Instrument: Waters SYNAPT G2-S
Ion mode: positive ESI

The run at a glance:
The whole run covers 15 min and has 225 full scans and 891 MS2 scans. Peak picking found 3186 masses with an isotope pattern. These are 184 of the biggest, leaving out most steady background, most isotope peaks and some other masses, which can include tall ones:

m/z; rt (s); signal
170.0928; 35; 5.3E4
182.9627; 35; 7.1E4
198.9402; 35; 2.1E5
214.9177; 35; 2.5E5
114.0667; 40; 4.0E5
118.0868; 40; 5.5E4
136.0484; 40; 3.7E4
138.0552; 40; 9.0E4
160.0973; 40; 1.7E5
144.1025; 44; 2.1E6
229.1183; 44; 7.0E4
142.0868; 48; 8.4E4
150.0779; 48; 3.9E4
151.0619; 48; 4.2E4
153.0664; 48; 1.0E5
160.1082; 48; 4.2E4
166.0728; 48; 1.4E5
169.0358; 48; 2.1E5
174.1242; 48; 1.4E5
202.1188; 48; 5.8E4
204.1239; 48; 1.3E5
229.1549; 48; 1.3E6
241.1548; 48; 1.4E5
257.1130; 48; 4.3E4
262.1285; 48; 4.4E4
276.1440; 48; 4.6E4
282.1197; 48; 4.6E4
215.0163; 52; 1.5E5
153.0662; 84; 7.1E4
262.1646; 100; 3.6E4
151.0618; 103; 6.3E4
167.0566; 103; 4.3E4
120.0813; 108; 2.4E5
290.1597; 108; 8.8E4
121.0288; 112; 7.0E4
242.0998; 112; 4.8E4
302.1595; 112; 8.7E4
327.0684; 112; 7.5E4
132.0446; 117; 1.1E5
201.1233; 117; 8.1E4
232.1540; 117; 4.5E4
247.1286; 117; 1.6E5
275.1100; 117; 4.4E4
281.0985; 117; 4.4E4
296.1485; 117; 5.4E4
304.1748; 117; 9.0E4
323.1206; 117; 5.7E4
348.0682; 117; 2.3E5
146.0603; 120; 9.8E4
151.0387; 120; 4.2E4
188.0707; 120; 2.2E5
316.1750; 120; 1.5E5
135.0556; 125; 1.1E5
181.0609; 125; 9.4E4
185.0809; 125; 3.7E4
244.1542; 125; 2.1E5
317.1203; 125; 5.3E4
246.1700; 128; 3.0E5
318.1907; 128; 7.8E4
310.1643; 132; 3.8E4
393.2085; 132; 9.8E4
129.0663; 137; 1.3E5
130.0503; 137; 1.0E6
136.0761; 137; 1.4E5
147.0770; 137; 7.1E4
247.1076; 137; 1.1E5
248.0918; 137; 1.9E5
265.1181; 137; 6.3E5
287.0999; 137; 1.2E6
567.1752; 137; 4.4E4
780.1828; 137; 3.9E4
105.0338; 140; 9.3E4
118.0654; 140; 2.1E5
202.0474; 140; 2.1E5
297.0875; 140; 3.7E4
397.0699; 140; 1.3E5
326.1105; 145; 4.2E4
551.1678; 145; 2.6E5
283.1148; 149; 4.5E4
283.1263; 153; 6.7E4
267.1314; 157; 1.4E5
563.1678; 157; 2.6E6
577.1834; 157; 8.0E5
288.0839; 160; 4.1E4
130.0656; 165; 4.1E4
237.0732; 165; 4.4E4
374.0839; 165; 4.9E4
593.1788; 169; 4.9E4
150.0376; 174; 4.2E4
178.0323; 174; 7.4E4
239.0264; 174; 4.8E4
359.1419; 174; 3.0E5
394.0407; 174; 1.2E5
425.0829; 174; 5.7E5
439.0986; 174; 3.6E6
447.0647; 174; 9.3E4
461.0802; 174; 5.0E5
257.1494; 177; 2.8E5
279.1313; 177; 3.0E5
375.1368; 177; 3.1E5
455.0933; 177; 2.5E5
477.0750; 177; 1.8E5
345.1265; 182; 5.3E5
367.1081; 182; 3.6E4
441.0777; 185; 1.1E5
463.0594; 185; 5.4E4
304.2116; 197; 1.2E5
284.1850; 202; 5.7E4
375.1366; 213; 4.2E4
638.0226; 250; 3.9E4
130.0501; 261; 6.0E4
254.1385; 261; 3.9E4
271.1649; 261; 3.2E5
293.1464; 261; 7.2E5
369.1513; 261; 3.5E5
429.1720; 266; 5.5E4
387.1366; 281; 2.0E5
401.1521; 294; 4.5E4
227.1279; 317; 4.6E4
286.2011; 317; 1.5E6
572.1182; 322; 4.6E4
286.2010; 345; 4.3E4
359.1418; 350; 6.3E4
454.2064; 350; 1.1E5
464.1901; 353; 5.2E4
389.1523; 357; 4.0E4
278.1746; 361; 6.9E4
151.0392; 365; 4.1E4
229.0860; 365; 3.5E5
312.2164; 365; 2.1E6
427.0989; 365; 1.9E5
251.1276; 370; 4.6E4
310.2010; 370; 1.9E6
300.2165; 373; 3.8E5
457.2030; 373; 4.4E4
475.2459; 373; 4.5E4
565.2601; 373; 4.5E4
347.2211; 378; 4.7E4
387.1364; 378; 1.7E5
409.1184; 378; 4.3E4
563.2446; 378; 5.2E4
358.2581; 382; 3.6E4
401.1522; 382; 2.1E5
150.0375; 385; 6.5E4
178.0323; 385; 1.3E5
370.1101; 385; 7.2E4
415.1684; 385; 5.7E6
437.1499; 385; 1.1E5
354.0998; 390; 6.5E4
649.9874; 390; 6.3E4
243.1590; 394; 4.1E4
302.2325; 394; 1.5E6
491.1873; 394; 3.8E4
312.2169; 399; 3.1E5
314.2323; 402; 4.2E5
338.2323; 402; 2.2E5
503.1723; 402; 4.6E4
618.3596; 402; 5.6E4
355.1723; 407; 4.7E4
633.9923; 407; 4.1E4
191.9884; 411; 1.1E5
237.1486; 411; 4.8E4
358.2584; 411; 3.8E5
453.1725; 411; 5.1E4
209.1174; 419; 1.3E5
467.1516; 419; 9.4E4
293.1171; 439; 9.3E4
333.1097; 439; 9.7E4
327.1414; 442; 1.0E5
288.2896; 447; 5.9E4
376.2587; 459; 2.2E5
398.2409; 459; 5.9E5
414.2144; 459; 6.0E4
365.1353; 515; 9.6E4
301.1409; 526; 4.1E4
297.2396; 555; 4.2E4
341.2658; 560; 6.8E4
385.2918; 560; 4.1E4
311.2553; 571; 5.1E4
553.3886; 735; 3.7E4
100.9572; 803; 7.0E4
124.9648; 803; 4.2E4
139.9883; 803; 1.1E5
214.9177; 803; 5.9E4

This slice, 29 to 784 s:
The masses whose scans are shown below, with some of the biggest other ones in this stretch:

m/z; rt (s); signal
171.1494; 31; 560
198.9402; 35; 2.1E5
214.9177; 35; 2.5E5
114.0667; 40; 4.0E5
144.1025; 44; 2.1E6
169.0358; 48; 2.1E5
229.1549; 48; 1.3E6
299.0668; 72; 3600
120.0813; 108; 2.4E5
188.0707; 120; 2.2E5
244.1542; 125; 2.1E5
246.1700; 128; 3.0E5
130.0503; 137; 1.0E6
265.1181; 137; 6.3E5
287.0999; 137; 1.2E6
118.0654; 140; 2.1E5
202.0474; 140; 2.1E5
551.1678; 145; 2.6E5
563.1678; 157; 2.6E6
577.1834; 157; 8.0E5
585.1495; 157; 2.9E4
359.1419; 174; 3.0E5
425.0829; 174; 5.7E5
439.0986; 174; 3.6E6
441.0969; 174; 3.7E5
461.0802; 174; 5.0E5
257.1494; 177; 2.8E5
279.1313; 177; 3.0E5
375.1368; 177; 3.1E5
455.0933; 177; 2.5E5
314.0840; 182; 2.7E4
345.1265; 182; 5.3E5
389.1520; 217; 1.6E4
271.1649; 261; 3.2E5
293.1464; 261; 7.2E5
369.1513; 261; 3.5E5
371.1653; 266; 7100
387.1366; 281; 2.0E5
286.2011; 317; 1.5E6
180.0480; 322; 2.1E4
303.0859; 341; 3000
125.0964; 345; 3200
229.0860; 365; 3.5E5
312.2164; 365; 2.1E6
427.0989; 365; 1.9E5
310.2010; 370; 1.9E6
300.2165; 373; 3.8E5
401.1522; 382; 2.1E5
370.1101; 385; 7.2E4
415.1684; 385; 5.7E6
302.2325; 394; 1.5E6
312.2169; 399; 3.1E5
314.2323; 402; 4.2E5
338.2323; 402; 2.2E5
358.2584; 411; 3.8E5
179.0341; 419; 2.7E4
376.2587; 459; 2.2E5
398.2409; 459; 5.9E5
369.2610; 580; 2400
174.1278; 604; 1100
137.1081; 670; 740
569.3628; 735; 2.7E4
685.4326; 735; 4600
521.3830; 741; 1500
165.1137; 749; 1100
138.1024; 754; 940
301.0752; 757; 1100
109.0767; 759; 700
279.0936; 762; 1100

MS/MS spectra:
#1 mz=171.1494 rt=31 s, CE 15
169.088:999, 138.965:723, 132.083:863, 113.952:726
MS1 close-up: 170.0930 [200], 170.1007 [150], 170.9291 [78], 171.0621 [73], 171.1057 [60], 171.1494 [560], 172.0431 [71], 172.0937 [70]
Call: Best ion formula, uncertain: C9H19N2O+. Another ion of the same compound would help confirm this. Some main peaks are unassigned, so the spectrum may be mixed. The spectrum may be mixed.

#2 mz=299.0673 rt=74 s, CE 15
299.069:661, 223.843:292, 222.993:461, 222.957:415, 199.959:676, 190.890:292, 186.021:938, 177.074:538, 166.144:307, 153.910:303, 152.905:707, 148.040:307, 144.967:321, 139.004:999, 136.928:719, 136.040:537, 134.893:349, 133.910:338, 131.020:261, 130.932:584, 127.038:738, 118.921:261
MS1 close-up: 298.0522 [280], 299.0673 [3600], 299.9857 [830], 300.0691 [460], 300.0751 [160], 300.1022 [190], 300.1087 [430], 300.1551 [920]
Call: Candidate ion formulas, none certain: C12H15N2O5S+ 0.09. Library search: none.

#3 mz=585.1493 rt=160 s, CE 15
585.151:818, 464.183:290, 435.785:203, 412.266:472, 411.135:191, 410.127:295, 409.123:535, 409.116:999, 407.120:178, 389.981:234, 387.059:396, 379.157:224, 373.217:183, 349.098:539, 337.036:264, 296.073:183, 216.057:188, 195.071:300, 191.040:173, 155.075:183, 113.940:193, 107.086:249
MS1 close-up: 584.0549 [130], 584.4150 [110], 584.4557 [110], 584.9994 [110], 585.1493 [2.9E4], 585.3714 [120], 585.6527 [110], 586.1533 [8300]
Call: Neutral losses: C6H8O6 to 409.116. Low-mass fragments fit 107.086 C8H11+. No formula scored well. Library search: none.

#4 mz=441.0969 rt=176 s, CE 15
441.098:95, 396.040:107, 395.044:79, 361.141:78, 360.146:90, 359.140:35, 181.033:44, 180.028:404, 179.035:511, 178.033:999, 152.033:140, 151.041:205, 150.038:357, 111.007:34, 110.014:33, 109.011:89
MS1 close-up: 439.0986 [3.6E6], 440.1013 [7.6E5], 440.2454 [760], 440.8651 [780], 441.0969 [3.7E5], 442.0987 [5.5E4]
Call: C19H23N2O6S2+; most likely C19H22N2O6S2 as [M+H]+. No structure assigned. The selected precursor is its M+2 isotope peak. Estimated probability 0.82.

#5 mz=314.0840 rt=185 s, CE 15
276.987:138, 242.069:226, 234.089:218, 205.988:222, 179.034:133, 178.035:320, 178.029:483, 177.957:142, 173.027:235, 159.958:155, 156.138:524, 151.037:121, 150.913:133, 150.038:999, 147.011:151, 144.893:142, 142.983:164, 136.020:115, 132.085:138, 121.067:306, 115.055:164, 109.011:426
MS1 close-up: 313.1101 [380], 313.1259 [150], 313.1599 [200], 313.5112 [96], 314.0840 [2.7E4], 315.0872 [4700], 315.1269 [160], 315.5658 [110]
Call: Low-mass fragments fit 115.055 C9H7+. No formula scored well. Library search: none.

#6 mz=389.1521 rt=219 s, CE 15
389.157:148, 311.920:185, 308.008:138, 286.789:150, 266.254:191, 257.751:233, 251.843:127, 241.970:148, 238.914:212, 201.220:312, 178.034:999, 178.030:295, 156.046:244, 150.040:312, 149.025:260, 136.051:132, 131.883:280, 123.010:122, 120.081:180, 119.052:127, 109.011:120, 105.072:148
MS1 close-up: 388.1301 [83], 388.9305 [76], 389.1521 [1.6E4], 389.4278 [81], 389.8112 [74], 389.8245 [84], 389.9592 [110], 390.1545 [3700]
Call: Low-mass fragments fit 120.081 C8H10N+. Commonly read as 120.081 (phenylalanine immonium), though other structures fit. No formula scored well. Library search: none.

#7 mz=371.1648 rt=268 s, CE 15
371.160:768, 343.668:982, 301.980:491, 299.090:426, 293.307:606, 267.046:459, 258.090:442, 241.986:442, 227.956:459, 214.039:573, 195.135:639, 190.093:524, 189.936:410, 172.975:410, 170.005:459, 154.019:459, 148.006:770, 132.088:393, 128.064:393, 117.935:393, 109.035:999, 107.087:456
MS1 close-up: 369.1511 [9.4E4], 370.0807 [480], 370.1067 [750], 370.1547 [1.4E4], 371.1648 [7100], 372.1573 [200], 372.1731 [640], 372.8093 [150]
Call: Neutral losses: C6H8O6 to 195.135. Low-mass fragments fit 107.087 C8H11+. No formula scored well. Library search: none.

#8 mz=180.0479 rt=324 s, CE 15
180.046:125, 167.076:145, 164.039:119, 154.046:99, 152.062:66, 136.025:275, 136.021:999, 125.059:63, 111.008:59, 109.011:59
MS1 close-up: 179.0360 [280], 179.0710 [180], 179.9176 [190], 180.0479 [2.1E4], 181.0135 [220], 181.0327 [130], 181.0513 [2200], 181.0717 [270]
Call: Best ion formula, uncertain: C9H10NOS+. Estimated probability 0.68.
Peak assignments: 180.046: precursor; 136.021: C7H6NS+; 109.011: C6H5S+

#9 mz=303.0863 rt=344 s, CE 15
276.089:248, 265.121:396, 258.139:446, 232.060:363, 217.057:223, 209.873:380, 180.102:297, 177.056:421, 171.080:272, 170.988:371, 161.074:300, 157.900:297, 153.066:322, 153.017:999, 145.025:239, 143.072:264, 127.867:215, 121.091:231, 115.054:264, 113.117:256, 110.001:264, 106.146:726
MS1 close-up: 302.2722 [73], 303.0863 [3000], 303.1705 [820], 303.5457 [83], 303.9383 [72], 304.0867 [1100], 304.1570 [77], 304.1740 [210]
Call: Best ion formula, uncertain: C16H15O6+. Some main peaks are unassigned, so the spectrum may be mixed.

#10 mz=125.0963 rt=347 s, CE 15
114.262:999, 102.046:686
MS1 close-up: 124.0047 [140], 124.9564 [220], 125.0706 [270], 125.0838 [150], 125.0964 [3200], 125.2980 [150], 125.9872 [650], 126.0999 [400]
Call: Best ion formula, uncertain: C8H13O+. Possibly formed in the source. Some main peaks are unassigned, so the spectrum may be mixed. The spectrum may be mixed.

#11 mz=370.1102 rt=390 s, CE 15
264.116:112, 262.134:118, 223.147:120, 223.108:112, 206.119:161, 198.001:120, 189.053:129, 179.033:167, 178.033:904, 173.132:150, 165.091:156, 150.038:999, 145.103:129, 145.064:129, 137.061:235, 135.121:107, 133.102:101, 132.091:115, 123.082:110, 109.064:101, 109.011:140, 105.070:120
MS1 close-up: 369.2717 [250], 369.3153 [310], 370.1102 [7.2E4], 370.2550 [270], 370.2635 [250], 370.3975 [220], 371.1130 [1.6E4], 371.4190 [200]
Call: Low-mass fragments fit 133.102 C10H13+, 105.070 C8H9+. No formula scored well. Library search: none.

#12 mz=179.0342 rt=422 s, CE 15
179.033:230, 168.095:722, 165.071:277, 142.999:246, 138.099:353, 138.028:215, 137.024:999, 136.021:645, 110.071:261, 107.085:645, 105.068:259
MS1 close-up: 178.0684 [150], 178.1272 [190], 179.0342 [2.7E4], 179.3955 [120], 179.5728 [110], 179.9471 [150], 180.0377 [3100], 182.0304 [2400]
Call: C9H7O4+; most likely C9H6O4 as [M+H]+. No structure assigned. Some main peaks are unassigned, so the spectrum may be mixed.

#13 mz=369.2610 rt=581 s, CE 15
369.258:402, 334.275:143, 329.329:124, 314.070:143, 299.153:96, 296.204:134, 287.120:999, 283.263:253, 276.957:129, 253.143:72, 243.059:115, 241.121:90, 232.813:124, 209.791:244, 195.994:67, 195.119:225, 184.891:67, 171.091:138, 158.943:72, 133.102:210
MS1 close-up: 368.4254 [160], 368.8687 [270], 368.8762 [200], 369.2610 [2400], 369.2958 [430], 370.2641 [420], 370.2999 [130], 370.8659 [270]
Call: Low-mass fragments fit 133.102 C10H13+. No formula scored well. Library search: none. The spectrum may be mixed.

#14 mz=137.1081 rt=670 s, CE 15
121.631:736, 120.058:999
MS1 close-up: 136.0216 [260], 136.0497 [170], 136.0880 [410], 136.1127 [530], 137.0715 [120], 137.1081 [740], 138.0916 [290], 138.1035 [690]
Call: Composition C8H13N2+; not identified further. This scan alone may not settle the call. The spectrum may be mixed.

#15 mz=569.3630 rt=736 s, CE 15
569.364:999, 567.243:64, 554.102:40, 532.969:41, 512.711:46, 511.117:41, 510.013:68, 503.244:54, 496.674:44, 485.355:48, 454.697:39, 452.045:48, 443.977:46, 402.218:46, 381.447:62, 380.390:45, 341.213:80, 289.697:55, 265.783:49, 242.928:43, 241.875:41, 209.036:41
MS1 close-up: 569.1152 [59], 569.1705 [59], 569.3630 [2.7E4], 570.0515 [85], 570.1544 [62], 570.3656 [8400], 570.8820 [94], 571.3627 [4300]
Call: Best ion formula, uncertain: C30H58KO5S+. Another ion of the same compound would help confirm this.

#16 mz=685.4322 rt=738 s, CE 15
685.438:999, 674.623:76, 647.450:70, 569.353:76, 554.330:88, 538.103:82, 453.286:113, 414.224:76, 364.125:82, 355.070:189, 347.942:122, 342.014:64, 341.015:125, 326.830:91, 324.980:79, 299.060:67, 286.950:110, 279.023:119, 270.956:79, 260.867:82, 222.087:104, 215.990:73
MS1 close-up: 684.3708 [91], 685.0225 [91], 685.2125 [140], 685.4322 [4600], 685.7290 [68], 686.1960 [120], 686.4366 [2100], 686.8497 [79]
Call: Best ion formula, uncertain: C42H63NaO4P+. Another ion of the same compound would help confirm this.

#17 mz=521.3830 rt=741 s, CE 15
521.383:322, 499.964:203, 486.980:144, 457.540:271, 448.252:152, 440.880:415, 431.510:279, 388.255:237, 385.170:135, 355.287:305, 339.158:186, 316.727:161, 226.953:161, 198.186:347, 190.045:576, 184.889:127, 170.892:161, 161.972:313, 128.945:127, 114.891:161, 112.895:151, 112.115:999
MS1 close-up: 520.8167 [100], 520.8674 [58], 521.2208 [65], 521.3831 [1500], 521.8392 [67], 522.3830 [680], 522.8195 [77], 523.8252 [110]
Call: Best ion formula, uncertain: C29H54NaO6+. This scan alone may not settle the call. Some main peaks are unassigned, so the spectrum may be mixed.

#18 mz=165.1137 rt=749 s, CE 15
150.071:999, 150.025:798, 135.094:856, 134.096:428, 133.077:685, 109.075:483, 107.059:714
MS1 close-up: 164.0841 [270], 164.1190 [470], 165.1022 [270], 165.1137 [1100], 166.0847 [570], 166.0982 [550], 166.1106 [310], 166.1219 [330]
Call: Best ion formula, uncertain: C8H13N4+. This scan alone may not settle the call. The spectrum may be mixed.

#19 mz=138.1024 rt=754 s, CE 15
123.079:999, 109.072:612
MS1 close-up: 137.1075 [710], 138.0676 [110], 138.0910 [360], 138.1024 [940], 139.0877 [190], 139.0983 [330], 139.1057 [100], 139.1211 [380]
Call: C7H12N3+; most likely C7H11N3 as [M+H]+. No structure assigned. This scan alone may not settle the call. Estimated probability 0.71. The spectrum may be mixed.
Structure candidates for C7H11N3 [M+H]+, most likely first: 0.19 2,4,6-triaminotoluene, Cc1c(N)cc(N)cc1N; 0.81 something else

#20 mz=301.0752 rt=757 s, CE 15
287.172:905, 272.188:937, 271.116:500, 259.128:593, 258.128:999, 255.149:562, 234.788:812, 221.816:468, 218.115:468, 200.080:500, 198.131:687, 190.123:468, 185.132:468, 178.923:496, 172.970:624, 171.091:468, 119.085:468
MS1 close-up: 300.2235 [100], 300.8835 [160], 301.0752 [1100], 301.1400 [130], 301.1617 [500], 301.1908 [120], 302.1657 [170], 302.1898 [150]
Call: Composition C18H15NaOP+; not identified further. Another ion of the same compound would help confirm this. Some main peaks are unassigned, so the spectrum may be mixed. The spectrum may be mixed.

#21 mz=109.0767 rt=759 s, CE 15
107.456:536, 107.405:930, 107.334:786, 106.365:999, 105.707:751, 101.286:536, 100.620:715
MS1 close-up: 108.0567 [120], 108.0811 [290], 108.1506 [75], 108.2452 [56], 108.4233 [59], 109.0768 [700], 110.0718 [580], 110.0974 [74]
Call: Composition C6H9N2+; not identified further. Possibly formed in the source. Some main peaks are unassigned, so the spectrum may be mixed. The spectrum may be mixed.

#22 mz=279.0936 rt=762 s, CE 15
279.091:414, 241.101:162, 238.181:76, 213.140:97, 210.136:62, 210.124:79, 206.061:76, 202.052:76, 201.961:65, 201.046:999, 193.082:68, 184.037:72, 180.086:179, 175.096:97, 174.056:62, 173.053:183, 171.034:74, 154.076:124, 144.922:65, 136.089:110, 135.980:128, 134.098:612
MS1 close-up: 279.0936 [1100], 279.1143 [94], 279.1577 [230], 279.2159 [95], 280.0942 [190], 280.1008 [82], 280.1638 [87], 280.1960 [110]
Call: [M+H]+ of C18H15OP; best candidate, uncertain: Triphenylphosphine oxide, O=P(c1ccccc1)(c1ccccc1)c1ccccc1. The spectrum may be mixed.

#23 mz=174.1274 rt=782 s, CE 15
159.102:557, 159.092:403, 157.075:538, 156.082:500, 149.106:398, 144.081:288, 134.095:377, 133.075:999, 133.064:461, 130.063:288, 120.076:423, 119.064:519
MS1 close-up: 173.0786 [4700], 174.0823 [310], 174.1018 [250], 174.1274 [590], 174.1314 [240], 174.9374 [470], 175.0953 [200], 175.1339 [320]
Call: Best ion formula, uncertain: C12H16N+. This scan alone may not settle the call. Some main peaks are unassigned, so the spectrum may be mixed. The spectrum may be mixed.

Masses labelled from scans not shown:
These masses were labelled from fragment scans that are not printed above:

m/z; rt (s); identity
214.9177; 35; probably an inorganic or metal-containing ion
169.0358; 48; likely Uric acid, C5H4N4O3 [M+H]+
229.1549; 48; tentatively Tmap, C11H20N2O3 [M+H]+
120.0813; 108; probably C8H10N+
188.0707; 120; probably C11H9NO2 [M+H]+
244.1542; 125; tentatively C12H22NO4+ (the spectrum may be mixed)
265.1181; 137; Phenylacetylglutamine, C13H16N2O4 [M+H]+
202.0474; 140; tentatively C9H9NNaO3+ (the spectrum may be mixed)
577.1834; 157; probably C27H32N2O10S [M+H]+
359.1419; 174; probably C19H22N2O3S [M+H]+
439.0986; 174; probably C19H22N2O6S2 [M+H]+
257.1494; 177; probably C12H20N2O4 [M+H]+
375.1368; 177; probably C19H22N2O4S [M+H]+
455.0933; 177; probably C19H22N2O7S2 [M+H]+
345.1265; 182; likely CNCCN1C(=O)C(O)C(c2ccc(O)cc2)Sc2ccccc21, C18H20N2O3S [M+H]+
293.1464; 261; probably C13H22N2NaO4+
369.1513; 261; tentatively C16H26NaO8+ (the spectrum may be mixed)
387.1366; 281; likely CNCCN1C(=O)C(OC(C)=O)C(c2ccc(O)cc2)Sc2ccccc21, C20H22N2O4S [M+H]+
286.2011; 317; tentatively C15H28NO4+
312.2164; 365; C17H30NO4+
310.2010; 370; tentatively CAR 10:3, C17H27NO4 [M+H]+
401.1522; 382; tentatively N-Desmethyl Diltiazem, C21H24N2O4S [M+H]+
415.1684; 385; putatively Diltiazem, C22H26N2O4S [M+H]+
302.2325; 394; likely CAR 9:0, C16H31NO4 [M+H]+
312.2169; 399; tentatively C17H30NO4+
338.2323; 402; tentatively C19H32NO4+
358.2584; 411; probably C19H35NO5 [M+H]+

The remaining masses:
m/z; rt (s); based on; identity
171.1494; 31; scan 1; tentatively C9H19N2O+ (the spectrum may be mixed)
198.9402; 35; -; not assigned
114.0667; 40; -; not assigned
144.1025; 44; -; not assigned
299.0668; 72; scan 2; not assigned
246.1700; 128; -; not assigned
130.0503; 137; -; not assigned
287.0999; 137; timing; probably [M+Na]+ of the molecule that gives 265.1181 (Phenylacetylglutamine)
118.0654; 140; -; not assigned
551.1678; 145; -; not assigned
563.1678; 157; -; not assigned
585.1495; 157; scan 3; not assigned
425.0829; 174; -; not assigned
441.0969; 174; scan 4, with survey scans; probably an isotope peak of 439.0986
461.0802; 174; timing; probably [M+Na]+ of the molecule that gives 439.0986 (C19H22N2O6S2)
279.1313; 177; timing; probably [M+Na]+ of the molecule that gives 257.1494 (C12H20N2O4)
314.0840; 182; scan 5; not assigned
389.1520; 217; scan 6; not assigned
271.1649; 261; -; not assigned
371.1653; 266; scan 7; not assigned
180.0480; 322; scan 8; tentatively C9H10NOS+
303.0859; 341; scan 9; tentatively C16H15O6+ (the spectrum may be mixed)
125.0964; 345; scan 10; tentatively C8H13O+ (the spectrum may be mixed)
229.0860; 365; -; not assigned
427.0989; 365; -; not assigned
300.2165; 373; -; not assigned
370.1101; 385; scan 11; not assigned
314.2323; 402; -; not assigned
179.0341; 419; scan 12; probably C9H6O4 [M+H]+ (the spectrum may be mixed)
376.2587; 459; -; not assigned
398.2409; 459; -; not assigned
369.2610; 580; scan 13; not assigned
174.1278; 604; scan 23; tentatively C12H16N+ (the spectrum may be mixed)
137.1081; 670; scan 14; probably C8H13N2+ (the spectrum may be mixed)
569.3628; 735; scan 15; tentatively C30H58KO5S+
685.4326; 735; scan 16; tentatively C42H63NaO4P+
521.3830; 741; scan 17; tentatively C29H54NaO6+ (the spectrum may be mixed)
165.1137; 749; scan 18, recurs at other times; tentatively C8H13N4+ (the spectrum may be mixed) (perhaps background, or a peak's tail)
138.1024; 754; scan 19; probably C7H11N3 [M+H]+ (the spectrum may be mixed)
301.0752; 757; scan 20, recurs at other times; probably C18H15NaOP+ (the spectrum may be mixed) (perhaps background, or a peak's tail)
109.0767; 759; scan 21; probably C6H9N2+ (the spectrum may be mixed)
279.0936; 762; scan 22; tentatively Triphenylphosphine oxide, C18H15OP [M+H]+ (the spectrum may be mixed), usually a lab contaminant

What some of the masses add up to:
- At 137 s, 2 masses probably come from one molecule, Phenylacetylglutamine (C13H16N2O4): 265.1181 [M+H]+ and 287.0999 [M+Na]+.
- At 174 s, 2 masses probably come from one molecule, C19H22N2O6S2: 439.0986 [M+H]+ and 461.0802 [M+Na]+.
- At 177 s, 2 masses probably come from one molecule, C12H20N2O4: 257.1494 [M+H]+ and 279.1313 [M+Na]+.